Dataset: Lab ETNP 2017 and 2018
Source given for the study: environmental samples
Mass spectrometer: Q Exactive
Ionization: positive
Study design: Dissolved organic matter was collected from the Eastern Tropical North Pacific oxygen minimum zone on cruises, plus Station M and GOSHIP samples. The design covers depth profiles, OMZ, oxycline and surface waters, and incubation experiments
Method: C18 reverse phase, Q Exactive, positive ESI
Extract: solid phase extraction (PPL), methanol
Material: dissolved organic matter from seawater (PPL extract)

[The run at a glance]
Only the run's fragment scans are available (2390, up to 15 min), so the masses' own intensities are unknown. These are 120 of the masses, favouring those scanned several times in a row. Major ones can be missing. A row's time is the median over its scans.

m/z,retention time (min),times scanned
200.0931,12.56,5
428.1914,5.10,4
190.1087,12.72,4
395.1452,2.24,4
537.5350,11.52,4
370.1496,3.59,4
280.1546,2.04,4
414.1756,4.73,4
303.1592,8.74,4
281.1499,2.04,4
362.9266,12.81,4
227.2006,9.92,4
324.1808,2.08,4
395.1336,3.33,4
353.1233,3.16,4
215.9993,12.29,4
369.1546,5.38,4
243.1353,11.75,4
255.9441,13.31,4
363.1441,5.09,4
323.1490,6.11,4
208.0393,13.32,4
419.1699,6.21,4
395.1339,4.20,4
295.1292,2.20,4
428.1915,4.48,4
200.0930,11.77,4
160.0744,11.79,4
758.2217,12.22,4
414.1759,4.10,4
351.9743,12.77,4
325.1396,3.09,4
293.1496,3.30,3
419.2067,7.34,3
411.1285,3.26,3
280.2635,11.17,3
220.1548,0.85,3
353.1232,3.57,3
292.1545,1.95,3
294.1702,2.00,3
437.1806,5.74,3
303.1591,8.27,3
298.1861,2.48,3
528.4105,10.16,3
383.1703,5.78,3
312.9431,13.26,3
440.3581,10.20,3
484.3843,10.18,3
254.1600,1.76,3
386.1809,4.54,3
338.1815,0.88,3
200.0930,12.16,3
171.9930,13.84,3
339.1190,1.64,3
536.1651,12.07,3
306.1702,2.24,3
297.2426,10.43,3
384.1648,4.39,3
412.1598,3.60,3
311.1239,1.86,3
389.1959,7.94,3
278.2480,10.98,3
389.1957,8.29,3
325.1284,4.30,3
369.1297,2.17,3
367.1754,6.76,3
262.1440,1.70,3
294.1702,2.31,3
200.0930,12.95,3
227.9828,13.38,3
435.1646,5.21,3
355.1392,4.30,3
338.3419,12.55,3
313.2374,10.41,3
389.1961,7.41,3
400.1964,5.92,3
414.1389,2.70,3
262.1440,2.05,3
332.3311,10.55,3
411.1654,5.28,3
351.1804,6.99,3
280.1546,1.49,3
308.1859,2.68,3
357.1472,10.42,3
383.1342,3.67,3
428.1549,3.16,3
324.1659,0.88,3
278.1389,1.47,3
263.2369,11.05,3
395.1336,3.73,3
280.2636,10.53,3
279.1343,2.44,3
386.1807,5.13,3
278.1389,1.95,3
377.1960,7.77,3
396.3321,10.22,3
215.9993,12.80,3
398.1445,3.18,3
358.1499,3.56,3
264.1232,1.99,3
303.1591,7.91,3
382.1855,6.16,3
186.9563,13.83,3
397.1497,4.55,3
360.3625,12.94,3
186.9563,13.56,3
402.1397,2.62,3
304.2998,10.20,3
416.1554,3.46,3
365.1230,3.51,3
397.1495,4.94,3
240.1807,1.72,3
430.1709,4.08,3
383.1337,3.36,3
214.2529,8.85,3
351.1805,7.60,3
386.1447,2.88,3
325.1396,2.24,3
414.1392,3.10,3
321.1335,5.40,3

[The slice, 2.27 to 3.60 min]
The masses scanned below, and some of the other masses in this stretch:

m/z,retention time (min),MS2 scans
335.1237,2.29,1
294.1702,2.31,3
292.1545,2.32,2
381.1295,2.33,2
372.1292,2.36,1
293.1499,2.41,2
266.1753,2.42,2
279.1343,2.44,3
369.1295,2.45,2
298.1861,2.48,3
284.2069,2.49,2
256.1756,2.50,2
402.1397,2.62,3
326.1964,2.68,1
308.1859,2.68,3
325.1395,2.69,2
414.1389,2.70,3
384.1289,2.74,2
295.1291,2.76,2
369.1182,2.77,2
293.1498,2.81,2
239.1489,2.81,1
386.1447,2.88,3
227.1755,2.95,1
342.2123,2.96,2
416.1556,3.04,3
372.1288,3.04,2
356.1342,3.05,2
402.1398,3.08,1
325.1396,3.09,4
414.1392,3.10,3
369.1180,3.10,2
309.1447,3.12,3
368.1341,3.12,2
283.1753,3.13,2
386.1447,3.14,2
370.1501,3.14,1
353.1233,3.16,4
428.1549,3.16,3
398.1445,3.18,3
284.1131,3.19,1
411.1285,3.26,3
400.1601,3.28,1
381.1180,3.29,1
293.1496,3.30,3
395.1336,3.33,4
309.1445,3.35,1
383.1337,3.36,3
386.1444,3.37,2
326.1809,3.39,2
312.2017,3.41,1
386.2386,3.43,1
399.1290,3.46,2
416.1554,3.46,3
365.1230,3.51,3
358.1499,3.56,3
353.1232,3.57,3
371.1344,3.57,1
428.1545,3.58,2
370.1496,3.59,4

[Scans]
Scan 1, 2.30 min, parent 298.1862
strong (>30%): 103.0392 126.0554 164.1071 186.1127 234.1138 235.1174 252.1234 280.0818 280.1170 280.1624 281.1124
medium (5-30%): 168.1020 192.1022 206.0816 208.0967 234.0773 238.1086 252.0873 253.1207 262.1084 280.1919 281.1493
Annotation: Ion formula C12H28NO7+; adduct and structure open. This scan alone may not settle the call.

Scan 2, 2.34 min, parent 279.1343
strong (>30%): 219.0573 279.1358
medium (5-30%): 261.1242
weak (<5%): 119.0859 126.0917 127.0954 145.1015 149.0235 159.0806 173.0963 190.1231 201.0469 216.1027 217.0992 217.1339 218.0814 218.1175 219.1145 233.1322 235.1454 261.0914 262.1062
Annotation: Losses from the precursor: H2O to 261.1242. Low-mass fragments fit 126.0917 C7H12NO+.

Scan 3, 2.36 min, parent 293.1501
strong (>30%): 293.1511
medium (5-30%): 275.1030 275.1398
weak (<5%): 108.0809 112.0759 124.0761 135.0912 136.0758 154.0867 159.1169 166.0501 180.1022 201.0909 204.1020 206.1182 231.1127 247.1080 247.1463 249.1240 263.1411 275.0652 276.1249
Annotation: C15H21N2O4+; most likely C15H20N2O4 as [M+H]+. No structure assigned.
Peak formulas, by exact mass:
- 108.0809 C7H10N+
- 112.0759 C6H10NO+
- 124.0761 C7H10NO+
- 135.0912 C8H11N2+
- 136.0758 C8H10NO+
- 154.0867 C8H12NO2+
- 159.1169 C12H15+
- 166.0501 C8H8NO3+
- 180.1022 C10H14NO2+
- 201.0909 C13H13O2+
- 204.1020 C12H14NO2+
- 206.1182 C12H16NO2+
- 231.1127 C13H15N2O2+
- 247.1080 C13H15N2O3+
- 249.1240 C13H17N2O3+
- 275.1398 C15H19N2O3+
- 293.1511 C15H21N2O4+ precursor

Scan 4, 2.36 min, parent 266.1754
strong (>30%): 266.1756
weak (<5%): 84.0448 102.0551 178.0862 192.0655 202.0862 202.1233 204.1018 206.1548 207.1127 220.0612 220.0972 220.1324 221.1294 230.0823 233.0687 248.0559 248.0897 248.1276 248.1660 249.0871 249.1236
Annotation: Ion formula C15H24NO3+; adduct and structure open.

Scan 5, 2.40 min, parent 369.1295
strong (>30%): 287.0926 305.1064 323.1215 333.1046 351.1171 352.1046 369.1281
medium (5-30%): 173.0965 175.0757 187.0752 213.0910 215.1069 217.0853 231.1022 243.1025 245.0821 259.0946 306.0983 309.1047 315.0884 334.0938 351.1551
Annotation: Ion formula C16H21N2O8+; adduct and structure open. This scan alone may not settle the call.

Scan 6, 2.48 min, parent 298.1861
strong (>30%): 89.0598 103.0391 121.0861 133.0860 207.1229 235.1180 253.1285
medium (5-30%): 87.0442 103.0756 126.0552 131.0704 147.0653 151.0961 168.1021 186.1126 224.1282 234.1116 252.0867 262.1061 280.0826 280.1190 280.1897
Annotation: Ion formula C12H28NO7+; adduct and structure open.
Peak formulas, by exact mass:
- 87.0442 C4H7O2+
- 89.0598 C4H9O2+
- 103.0391 C4H7O3+
- 103.0756 C5H11O2+
- 121.0861 C5H13O3+
- 131.0704 C6H11O3+
- 133.0860 C6H13O3+
- 147.0653 C6H11O4+
- 151.0961 C6H15O4+
- 168.1021 C9H14NO2+
- 186.1126 C9H16NO3+
- 207.1229 C9H19O5+
- 235.1180 C10H19O6+
- 253.1285 C10H21O7+

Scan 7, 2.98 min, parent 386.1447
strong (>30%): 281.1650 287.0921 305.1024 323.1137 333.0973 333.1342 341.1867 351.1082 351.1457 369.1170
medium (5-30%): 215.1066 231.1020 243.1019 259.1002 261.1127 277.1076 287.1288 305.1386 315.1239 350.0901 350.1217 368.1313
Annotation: C17H24NO9+; most likely C17H20O9 as [M+NH4]+. No structure assigned.
Peak formulas, by exact mass:
- 215.1066 C14H15O2+
- 231.1020 C14H15O3+
- 243.1019 C15H15O3+
- 261.1127 C15H17O4+
- 277.1076 C15H17O5+
- 287.0921 C16H15O5+
- 305.1024 C16H17O6+
- 323.1137 C16H19O7+
- 333.0973 C17H17O7+
- 351.1082 C17H19O8+
- 369.1170 C17H21O9+

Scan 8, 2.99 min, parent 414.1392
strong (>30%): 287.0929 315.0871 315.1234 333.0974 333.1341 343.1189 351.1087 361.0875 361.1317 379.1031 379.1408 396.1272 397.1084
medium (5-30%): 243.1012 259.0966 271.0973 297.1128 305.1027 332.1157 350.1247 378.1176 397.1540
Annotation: Ion formula C18H24NO10+; adduct and structure open.
Peak formulas, by exact mass:
- 243.1012 C15H15O3+
- 259.0966 C15H15O4+
- 271.0973 C16H15O4+
- 305.1027 C16H17O6+
- 315.0871 C17H15O6+
- 333.0974 C17H17O7+
- 350.1247 C17H20NO7+
- 351.1087 C17H19O8+
- 378.1176 C18H20NO8+
- 379.1031 C18H19O9+

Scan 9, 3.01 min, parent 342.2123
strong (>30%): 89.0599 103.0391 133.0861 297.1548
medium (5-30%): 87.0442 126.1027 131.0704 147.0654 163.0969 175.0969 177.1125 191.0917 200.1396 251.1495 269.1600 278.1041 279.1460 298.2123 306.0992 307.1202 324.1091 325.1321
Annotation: C14H32NO8+; most likely C14H28O8 as [M+NH4]+. No structure assigned.
Peak formulas, by exact mass:
- 87.0442 C4H7O2+
- 89.0599 C4H9O2+
- 103.0391 C4H7O3+
- 131.0704 C6H11O3+
- 133.0861 C6H13O3+
- 147.0654 C6H11O4+
- 163.0969 C7H15O4+
- 175.0969 C8H15O4+
- 177.1125 C8H17O4+
- 251.1495 C11H23O6+
- 269.1600 C11H25O7+
- 297.1548 C12H25O8+

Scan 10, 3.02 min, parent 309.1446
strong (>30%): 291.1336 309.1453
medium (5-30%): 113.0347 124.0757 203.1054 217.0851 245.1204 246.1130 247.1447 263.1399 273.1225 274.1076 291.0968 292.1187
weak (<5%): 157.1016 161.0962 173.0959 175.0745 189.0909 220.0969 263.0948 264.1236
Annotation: Ion formula C15H21N2O5+; adduct and structure open.
Peak formulas, by exact mass:
- 113.0347 C4H5N2O2+
- 124.0757 C7H10NO+
- 157.1016 C12H13+
- 161.0962 C11H13O+
- 173.0959 C12H13O+
- 175.0745 C11H11O2+
- 189.0909 C12H13O2+
- 217.0851 C13H13O3+
- 220.0969 C12H14NO3+
- 246.1130 C14H16NO3+
- 247.1447 C14H19N2O2+
- 263.1399 C14H19N2O3+
- 264.1236 C14H18NO4+
- 274.1076 C15H16NO4+
- 291.1336 C15H19N2O4+
- 292.1187 C15H18NO5+
- 309.1453 C15H21N2O5+ precursor

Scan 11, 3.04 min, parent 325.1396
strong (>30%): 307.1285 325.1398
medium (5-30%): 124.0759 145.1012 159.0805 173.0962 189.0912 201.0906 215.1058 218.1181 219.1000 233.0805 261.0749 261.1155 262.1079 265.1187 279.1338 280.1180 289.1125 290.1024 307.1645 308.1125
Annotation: Ion formula C15H21N2O6+; adduct and structure open.
Peak formulas, by exact mass:
- 124.0759 C7H10NO+
- 145.1012 C11H13+
- 159.0805 C11H11O+
- 173.0962 C12H13O+
- 189.0912 C12H13O2+
- 201.0906 C13H13O2+
- 215.1058 C14H15O2+
- 218.1181 C13H16NO2+
- 233.0805 C13H13O4+
- 261.0749 C14H13O5+
- 262.1079 C14H16NO4+
- 265.1187 C13H17N2O4+
- 279.1338 C14H19N2O4+
- 280.1180 C14H18NO5+
- 290.1024 C15H16NO5+
- 307.1285 C15H19N2O5+
- 308.1125 C15H18NO6+
- 325.1398 C15H21N2O6+ precursor

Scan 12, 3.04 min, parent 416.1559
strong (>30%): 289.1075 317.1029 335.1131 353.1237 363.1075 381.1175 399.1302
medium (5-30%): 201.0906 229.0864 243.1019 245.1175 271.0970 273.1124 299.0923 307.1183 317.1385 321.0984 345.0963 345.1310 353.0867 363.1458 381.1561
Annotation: C18H26NO10+; most likely C18H22O10 as [M+NH4]+. No structure assigned.
Peak formulas, by exact mass:
- 201.0906 C13H13O2+
- 243.1019 C15H15O3+
- 245.1175 C15H17O3+
- 271.0970 C16H15O4+
- 273.1124 C16H17O4+
- 289.1075 C16H17O5+
- 299.0923 C17H15O5+
- 307.1183 C16H19O6+
- 317.1029 C17H17O6+
- 335.1131 C17H19O7+
- 345.0963 C18H17O7+
- 353.0867 C16H17O9+
- 353.1237 C17H21O8+
- 363.1075 C18H19O8+
- 381.1175 C18H21O9+
- 399.1302 C18H23O10+

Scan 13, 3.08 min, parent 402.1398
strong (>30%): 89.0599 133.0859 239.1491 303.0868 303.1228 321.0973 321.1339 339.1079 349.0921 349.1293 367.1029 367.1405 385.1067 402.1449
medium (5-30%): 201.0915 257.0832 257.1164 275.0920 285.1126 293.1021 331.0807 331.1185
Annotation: C17H24NO10+; most likely C17H20O10 as [M+NH4]+. No structure assigned.
Peak formulas, by exact mass:
- 89.0599 C4H9O2+
- 133.0859 C6H13O3+
- 201.0915 C13H13O2+
- 257.1164 C16H17O3+
- 275.0920 C15H15O5+
- 293.1021 C15H17O6+
- 303.0868 C16H15O6+
- 321.0973 C16H17O7+
- 331.0807 C17H15O7+
- 339.1079 C16H19O8+
- 349.0921 C17H17O8+
- 367.1029 C17H19O9+

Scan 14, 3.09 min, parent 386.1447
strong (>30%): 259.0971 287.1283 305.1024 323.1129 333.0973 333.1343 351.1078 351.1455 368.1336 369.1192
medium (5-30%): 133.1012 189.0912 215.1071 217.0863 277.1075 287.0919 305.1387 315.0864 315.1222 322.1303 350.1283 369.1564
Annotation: Ion formula C17H24NO9+; adduct and structure open.
Peak formulas, by exact mass:
- 133.1012 C10H13+
- 189.0912 C12H13O2+
- 215.1071 C14H15O2+
- 217.0863 C13H13O3+
- 259.0971 C15H15O4+
- 277.1075 C15H17O5+
- 287.0919 C16H15O5+
- 305.1024 C16H17O6+
- 315.0864 C17H15O6+
- 323.1129 C16H19O7+
- 333.0973 C17H17O7+
- 351.1078 C17H19O8+
- 368.1336 C17H22NO8+
- 369.1192 C17H21O9+

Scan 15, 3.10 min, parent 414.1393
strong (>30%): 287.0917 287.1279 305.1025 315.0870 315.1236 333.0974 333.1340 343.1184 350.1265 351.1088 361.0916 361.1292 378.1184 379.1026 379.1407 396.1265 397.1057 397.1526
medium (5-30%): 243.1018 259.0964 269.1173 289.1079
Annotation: Ion formula C18H24NO10+; adduct and structure open.
Peak formulas, by exact mass:
- 243.1018 C15H15O3+
- 259.0964 C15H15O4+
- 269.1173 C17H17O3+
- 287.0917 C16H15O5+
- 287.1279 C17H19O4+
- 289.1079 C16H17O5+
- 305.1025 C16H17O6+
- 315.0870 C17H15O6+
- 333.0974 C17H17O7+
- 351.1088 C17H19O8+
- 361.0916 C18H17O8+
- 378.1184 C18H20NO8+
- 379.1026 C18H19O9+

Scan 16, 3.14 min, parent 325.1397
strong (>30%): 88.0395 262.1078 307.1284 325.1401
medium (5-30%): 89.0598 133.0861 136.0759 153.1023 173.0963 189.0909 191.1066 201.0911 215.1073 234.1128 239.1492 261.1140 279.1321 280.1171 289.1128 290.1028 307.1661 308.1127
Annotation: Ion formula C15H21N2O6+; adduct and structure open.
Peak formulas, by exact mass:
- 88.0395 C3H6NO2+
- 89.0598 C4H9O2+
- 133.0861 C6H13O3+
- 136.0759 C8H10NO+
- 153.1023 C8H13N2O+
- 173.0963 C12H13O+
- 189.0909 C12H13O2+
- 191.1066 C12H15O2+
- 201.0911 C13H13O2+
- 215.1073 C14H15O2+
- 234.1128 C13H16NO3+
- 262.1078 C14H16NO4+
- 280.1171 C14H18NO5+
- 290.1028 C15H16NO5+
- 307.1284 C15H19N2O5+
- 308.1127 C15H18NO6+
- 325.1401 C15H21N2O6+ precursor

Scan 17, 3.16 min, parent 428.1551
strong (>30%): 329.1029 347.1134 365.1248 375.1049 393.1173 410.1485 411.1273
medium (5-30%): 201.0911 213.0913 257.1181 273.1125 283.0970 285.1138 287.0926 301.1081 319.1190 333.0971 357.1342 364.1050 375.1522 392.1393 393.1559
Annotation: Ion formula C19H26NO10+; adduct and structure open.
Peak formulas, by exact mass:
- 201.0911 C13H13O2+
- 213.0913 C14H13O2+
- 257.1181 C16H17O3+
- 273.1125 C16H17O4+
- 283.0970 C17H15O4+
- 301.1081 C17H17O5+
- 329.1029 C18H17O6+
- 333.0971 C17H17O7+
- 347.1134 C18H19O7+
- 375.1522 C16H25NO9+•
- 393.1173 C19H21O9+

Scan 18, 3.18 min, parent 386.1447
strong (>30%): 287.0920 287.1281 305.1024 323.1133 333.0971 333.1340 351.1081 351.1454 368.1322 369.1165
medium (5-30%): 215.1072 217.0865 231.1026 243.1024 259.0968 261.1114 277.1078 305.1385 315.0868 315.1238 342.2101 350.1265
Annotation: C17H24NO9+; most likely C17H20O9 as [M+NH4]+. No structure assigned.
Peak formulas, by exact mass:
- 215.1072 C14H15O2+
- 217.0865 C13H13O3+
- 231.1026 C14H15O3+
- 243.1024 C15H15O3+
- 259.0968 C15H15O4+
- 261.1114 C15H17O4+
- 277.1078 C15H17O5+
- 287.0920 C16H15O5+
- 305.1024 C16H17O6+
- 315.0868 C17H15O6+
- 323.1133 C16H19O7+
- 333.0971 C17H17O7+
- 351.1081 C17H19O8+

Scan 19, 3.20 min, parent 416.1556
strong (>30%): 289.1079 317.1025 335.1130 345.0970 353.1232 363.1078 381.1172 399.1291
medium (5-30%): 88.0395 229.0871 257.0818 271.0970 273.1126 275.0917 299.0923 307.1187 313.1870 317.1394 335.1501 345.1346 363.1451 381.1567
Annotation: C18H26NO10+; most likely C18H22O10 as [M+NH4]+. No structure assigned.
Peak formulas, by exact mass:
- 257.0818 C15H13O4+
- 271.0970 C16H15O4+
- 273.1126 C16H17O4+
- 275.0917 C15H15O5+
- 289.1079 C16H17O5+
- 299.0923 C17H15O5+
- 307.1187 C16H19O6+
- 317.1025 C17H17O6+
- 335.1130 C17H19O7+
- 345.0970 C18H17O7+
- 353.1232 C17H21O8+
- 363.1078 C18H19O8+
- 381.1172 C18H21O9+
- 399.1291 C18H23O10+

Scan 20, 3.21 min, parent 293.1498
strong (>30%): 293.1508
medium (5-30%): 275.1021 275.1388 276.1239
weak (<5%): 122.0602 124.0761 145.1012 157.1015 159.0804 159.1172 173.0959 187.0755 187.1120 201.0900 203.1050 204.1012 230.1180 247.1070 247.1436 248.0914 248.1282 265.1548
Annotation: Ion formula C15H21N2O4+; adduct and structure open.
Candidates for C15H20N2O4 [M+H]+, with the chance of each:
- 0.13 Epiderstatin, CC1CC(C)C(O)=NC1=CC(=O)CC1CC(=O)N=C(O)C1
- 0.11 Bripiodionen, CC(C)C1OC(=C2C(=O)C(CC(N)=O)N=C2O)C=CC1C
- 0.76 something else
Peak formulas, by exact mass:
- 122.0602 C7H8NO+
- 124.0761 C7H10NO+
- 145.1012 C11H13+
- 157.1015 C12H13+
- 159.0804 C11H11O+
- 159.1172 C12H15+
- 173.0959 C12H13O+
- 187.0755 C12H11O2+
- 187.1120 C13H15O+
- 204.1012 C12H14NO2+
- 230.1180 C14H16NO2+
- 247.1070 C13H15N2O3+
- 247.1436 C14H19N2O2+
- 248.0914 C13H14NO4+
- 248.1282 C14H18NO3+
- 265.1548 C14H21N2O3+
- 275.1388 C15H19N2O3+
- 276.1239 C15H18NO4+
- 293.1508 C15H21N2O4+ precursor

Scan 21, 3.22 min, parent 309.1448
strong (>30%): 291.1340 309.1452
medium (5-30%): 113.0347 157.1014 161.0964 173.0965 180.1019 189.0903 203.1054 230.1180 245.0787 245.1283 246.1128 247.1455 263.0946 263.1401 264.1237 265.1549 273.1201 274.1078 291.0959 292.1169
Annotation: Ion formula C15H21N2O5+; adduct and structure open.
Peak formulas, by exact mass:
- 113.0347 C4H5N2O2+
- 157.1014 C12H13+
- 161.0964 C11H13O+
- 173.0965 C12H13O+
- 180.1019 C10H14NO2+
- 189.0903 C12H13O2+
- 230.1180 C14H16NO2+
- 245.1283 C14H17N2O2+
- 246.1128 C14H16NO3+
- 263.1401 C14H19N2O3+
- 264.1237 C14H18NO4+
- 265.1549 C14H21N2O3+
- 274.1078 C15H16NO4+
- 291.1340 C15H19N2O4+
- 309.1452 C15H21N2O5+ precursor

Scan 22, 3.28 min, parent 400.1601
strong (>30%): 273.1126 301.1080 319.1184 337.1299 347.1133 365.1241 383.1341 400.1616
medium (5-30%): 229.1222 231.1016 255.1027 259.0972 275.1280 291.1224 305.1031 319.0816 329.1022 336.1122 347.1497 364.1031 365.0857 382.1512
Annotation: Ion formula C18H26NO9+; adduct and structure open.
Peak formulas, by exact mass:
- 229.1222 C15H17O2+
- 231.1016 C14H15O3+
- 259.0972 C15H15O4+
- 273.1126 C16H17O4+
- 275.1280 C16H19O4+
- 291.1224 C16H19O5+
- 301.1080 C17H17O5+
- 305.1031 C16H17O6+
- 319.0816 C16H15O7+
- 319.1184 C17H19O6+
- 329.1022 C18H17O6+
- 347.1133 C18H19O7+
- 365.1241 C18H21O8+
- 382.1512 C18H24NO8+
- 383.1341 C18H23O9+
- 400.1616 C18H26NO9+ precursor

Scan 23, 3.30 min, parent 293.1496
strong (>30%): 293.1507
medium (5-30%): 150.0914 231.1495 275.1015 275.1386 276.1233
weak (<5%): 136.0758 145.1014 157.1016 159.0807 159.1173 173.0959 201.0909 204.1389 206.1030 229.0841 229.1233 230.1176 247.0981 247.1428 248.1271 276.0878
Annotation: Ion formula C15H21N2O4+; adduct and structure open.
Candidates for C15H20N2O4 [M+H]+, with the chance of each:
- 0.09 Epiderstatin, CC1CC(C)C(O)=NC1=CC(=O)CC1CC(=O)N=C(O)C1
- 0.08 Bripiodionen, CC(C)C1OC(=C2C(=O)C(CC(N)=O)N=C2O)C=CC1C
- 0.83 something else
Peak formulas, by exact mass:
- 136.0758 C8H10NO+
- 145.1014 C11H13+
- 150.0914 C9H12NO+
- 157.1016 C12H13+
- 159.0807 C11H11O+
- 159.1173 C12H15+
- 173.0959 C12H13O+
- 201.0909 C13H13O2+
- 204.1389 C13H18NO+
- 230.1176 C14H16NO2+
- 231.1495 C14H19N2O+
- 275.1386 C15H19N2O3+
- 276.1233 C15H18NO4+
- 293.1507 C15H21N2O4+ precursor

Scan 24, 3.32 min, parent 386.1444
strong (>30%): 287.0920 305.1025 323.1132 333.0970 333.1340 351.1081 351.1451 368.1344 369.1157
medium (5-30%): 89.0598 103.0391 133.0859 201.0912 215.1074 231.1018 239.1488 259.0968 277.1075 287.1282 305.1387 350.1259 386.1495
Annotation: Ion formula C17H24NO9+; adduct and structure open.
Peak formulas, by exact mass:
- 89.0598 C4H9O2+
- 103.0391 C4H7O3+
- 133.0859 C6H13O3+
- 201.0912 C13H13O2+
- 215.1074 C14H15O2+
- 231.1018 C14H15O3+
- 259.0968 C15H15O4+
- 277.1075 C15H17O5+
- 287.0920 C16H15O5+
- 305.1025 C16H17O6+
- 323.1132 C16H19O7+
- 333.0970 C17H17O7+
- 351.1081 C17H19O8+
- 368.1344 C17H22NO8+

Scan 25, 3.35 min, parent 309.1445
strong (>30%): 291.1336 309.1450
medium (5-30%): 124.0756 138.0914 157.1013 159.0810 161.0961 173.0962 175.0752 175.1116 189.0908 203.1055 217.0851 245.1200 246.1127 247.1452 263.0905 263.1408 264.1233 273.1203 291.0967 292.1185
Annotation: Ion formula C15H21N2O5+; adduct and structure open.
Peak formulas, by exact mass:
- 124.0756 C7H10NO+
- 138.0914 C8H12NO+
- 157.1013 C12H13+
- 159.0810 C11H11O+
- 161.0961 C11H13O+
- 173.0962 C12H13O+
- 175.0752 C11H11O2+
- 175.1116 C12H15O+
- 189.0908 C12H13O2+
- 217.0851 C13H13O3+
- 246.1127 C14H16NO3+
- 247.1452 C14H19N2O2+
- 264.1233 C14H18NO4+
- 291.1336 C15H19N2O4+
- 292.1185 C15H18NO5+
- 309.1450 C15H21N2O5+ precursor

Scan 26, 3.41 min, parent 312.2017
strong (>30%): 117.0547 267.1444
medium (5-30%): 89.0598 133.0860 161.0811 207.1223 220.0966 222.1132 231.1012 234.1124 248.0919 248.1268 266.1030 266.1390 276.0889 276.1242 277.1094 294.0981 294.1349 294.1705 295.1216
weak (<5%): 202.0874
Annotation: C13H30NO7+; most likely C13H26O7 as [M+NH4]+. No structure assigned.
Peak formulas, by exact mass:
- 89.0598 C4H9O2+
- 117.0547 C5H9O3+
- 133.0860 C6H13O3+
- 161.0811 C7H13O4+
- 207.1223 C9H19O5+
- 267.1444 C11H23O7+

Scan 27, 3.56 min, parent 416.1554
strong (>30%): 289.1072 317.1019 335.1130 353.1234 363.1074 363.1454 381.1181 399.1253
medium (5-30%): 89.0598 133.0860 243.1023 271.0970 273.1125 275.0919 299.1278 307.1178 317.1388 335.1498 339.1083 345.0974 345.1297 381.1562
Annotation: C18H26NO10+; most likely C18H22O10 as [M+NH4]+. No structure assigned.
Peak formulas, by exact mass:
- 89.0598 C4H9O2+
- 133.0860 C6H13O3+
- 243.1023 C15H15O3+
- 271.0970 C16H15O4+
- 273.1125 C16H17O4+
- 275.0919 C15H15O5+
- 289.1072 C16H17O5+
- 307.1178 C16H19O6+
- 317.1019 C17H17O6+
- 335.1130 C17H19O7+
- 339.1083 C16H19O8+
- 345.0974 C18H17O7+
- 353.1234 C17H21O8+
- 363.1074 C18H19O8+
- 381.1181 C18H21O9+

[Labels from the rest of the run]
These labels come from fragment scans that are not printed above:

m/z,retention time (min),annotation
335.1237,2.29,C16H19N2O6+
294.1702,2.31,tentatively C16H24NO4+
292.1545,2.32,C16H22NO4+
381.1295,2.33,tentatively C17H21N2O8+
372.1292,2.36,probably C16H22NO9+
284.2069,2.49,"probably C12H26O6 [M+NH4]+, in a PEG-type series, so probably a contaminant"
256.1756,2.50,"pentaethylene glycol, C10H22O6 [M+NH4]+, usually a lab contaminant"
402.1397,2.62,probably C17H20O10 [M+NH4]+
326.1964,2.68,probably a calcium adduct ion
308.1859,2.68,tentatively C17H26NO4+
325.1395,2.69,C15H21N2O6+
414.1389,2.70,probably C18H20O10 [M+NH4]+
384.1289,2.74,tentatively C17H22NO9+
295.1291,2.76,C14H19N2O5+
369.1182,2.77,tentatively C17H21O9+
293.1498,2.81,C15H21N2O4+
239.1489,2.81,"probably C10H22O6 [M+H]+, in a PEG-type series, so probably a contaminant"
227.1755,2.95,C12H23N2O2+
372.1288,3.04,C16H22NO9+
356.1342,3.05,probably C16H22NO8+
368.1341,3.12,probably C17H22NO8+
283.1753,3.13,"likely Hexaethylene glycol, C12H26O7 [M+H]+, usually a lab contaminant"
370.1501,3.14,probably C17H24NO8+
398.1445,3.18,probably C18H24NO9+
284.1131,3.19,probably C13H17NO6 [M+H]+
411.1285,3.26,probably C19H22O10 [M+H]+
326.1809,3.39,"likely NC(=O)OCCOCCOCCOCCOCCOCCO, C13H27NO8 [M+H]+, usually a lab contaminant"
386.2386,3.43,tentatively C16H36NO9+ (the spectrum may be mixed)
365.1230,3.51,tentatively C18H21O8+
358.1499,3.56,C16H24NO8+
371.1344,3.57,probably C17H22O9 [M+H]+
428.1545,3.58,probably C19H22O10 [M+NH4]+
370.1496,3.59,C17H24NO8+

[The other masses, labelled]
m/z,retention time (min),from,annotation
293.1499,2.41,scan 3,probably C15H20N2O4 [M+H]+
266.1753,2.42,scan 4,probably C15H24NO3+
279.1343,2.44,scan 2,unknown
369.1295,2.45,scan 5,probably C16H21N2O8+
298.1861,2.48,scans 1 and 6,probably C12H28NO7+
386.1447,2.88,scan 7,probably C17H20O9 [M+NH4]+
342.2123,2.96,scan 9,probably C14H28O8 [M+NH4]+
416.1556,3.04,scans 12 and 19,probably C18H22O10 [M+NH4]+
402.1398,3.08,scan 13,probably C17H20O10 [M+NH4]+
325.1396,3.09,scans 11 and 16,C15H21N2O6+
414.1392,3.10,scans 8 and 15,C18H24NO10+
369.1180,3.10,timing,probably [M+H]+ of the molecule that gives 386.1447 (C17H20O9)
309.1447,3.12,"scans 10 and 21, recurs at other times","C15H21N2O5+ (perhaps background, or a peak's tail)"
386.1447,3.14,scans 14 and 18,probably C17H20O9 [M+NH4]+
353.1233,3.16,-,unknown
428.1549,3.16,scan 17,C19H26NO10+
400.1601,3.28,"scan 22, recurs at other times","C18H26NO9+ (perhaps background, or a peak's tail)"
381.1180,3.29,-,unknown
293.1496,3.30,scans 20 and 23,C15H21N2O4+
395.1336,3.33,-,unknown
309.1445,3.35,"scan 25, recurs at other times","C15H21N2O5+ (perhaps background, or a peak's tail)"
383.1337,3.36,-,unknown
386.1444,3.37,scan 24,C17H24NO9+
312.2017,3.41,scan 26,probably C13H26O7 [M+NH4]+
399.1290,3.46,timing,probably [M+H]+ of the molecule that gives 416.1554 (C18H22O10)
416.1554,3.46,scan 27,probably C18H22O10 [M+NH4]+
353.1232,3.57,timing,probably [M+H-H2O]+ of the molecule that gives 371.1344 (C17H22O9)

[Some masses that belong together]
- At 3.14 min, 2 masses probably come from one molecule, C17H20O9: 386.1447 [M+NH4]+ and 369.1180 [M+H]+.
- At 3.46 min, 2 masses probably come from one molecule, C18H22O10: 416.1554 [M+NH4]+ and 399.1290 [M+H]+.
- At 3.57 min, 2 masses probably come from one molecule, C17H22O9: 371.1344 [M+H]+ and 353.1232 [M+H-H2O]+.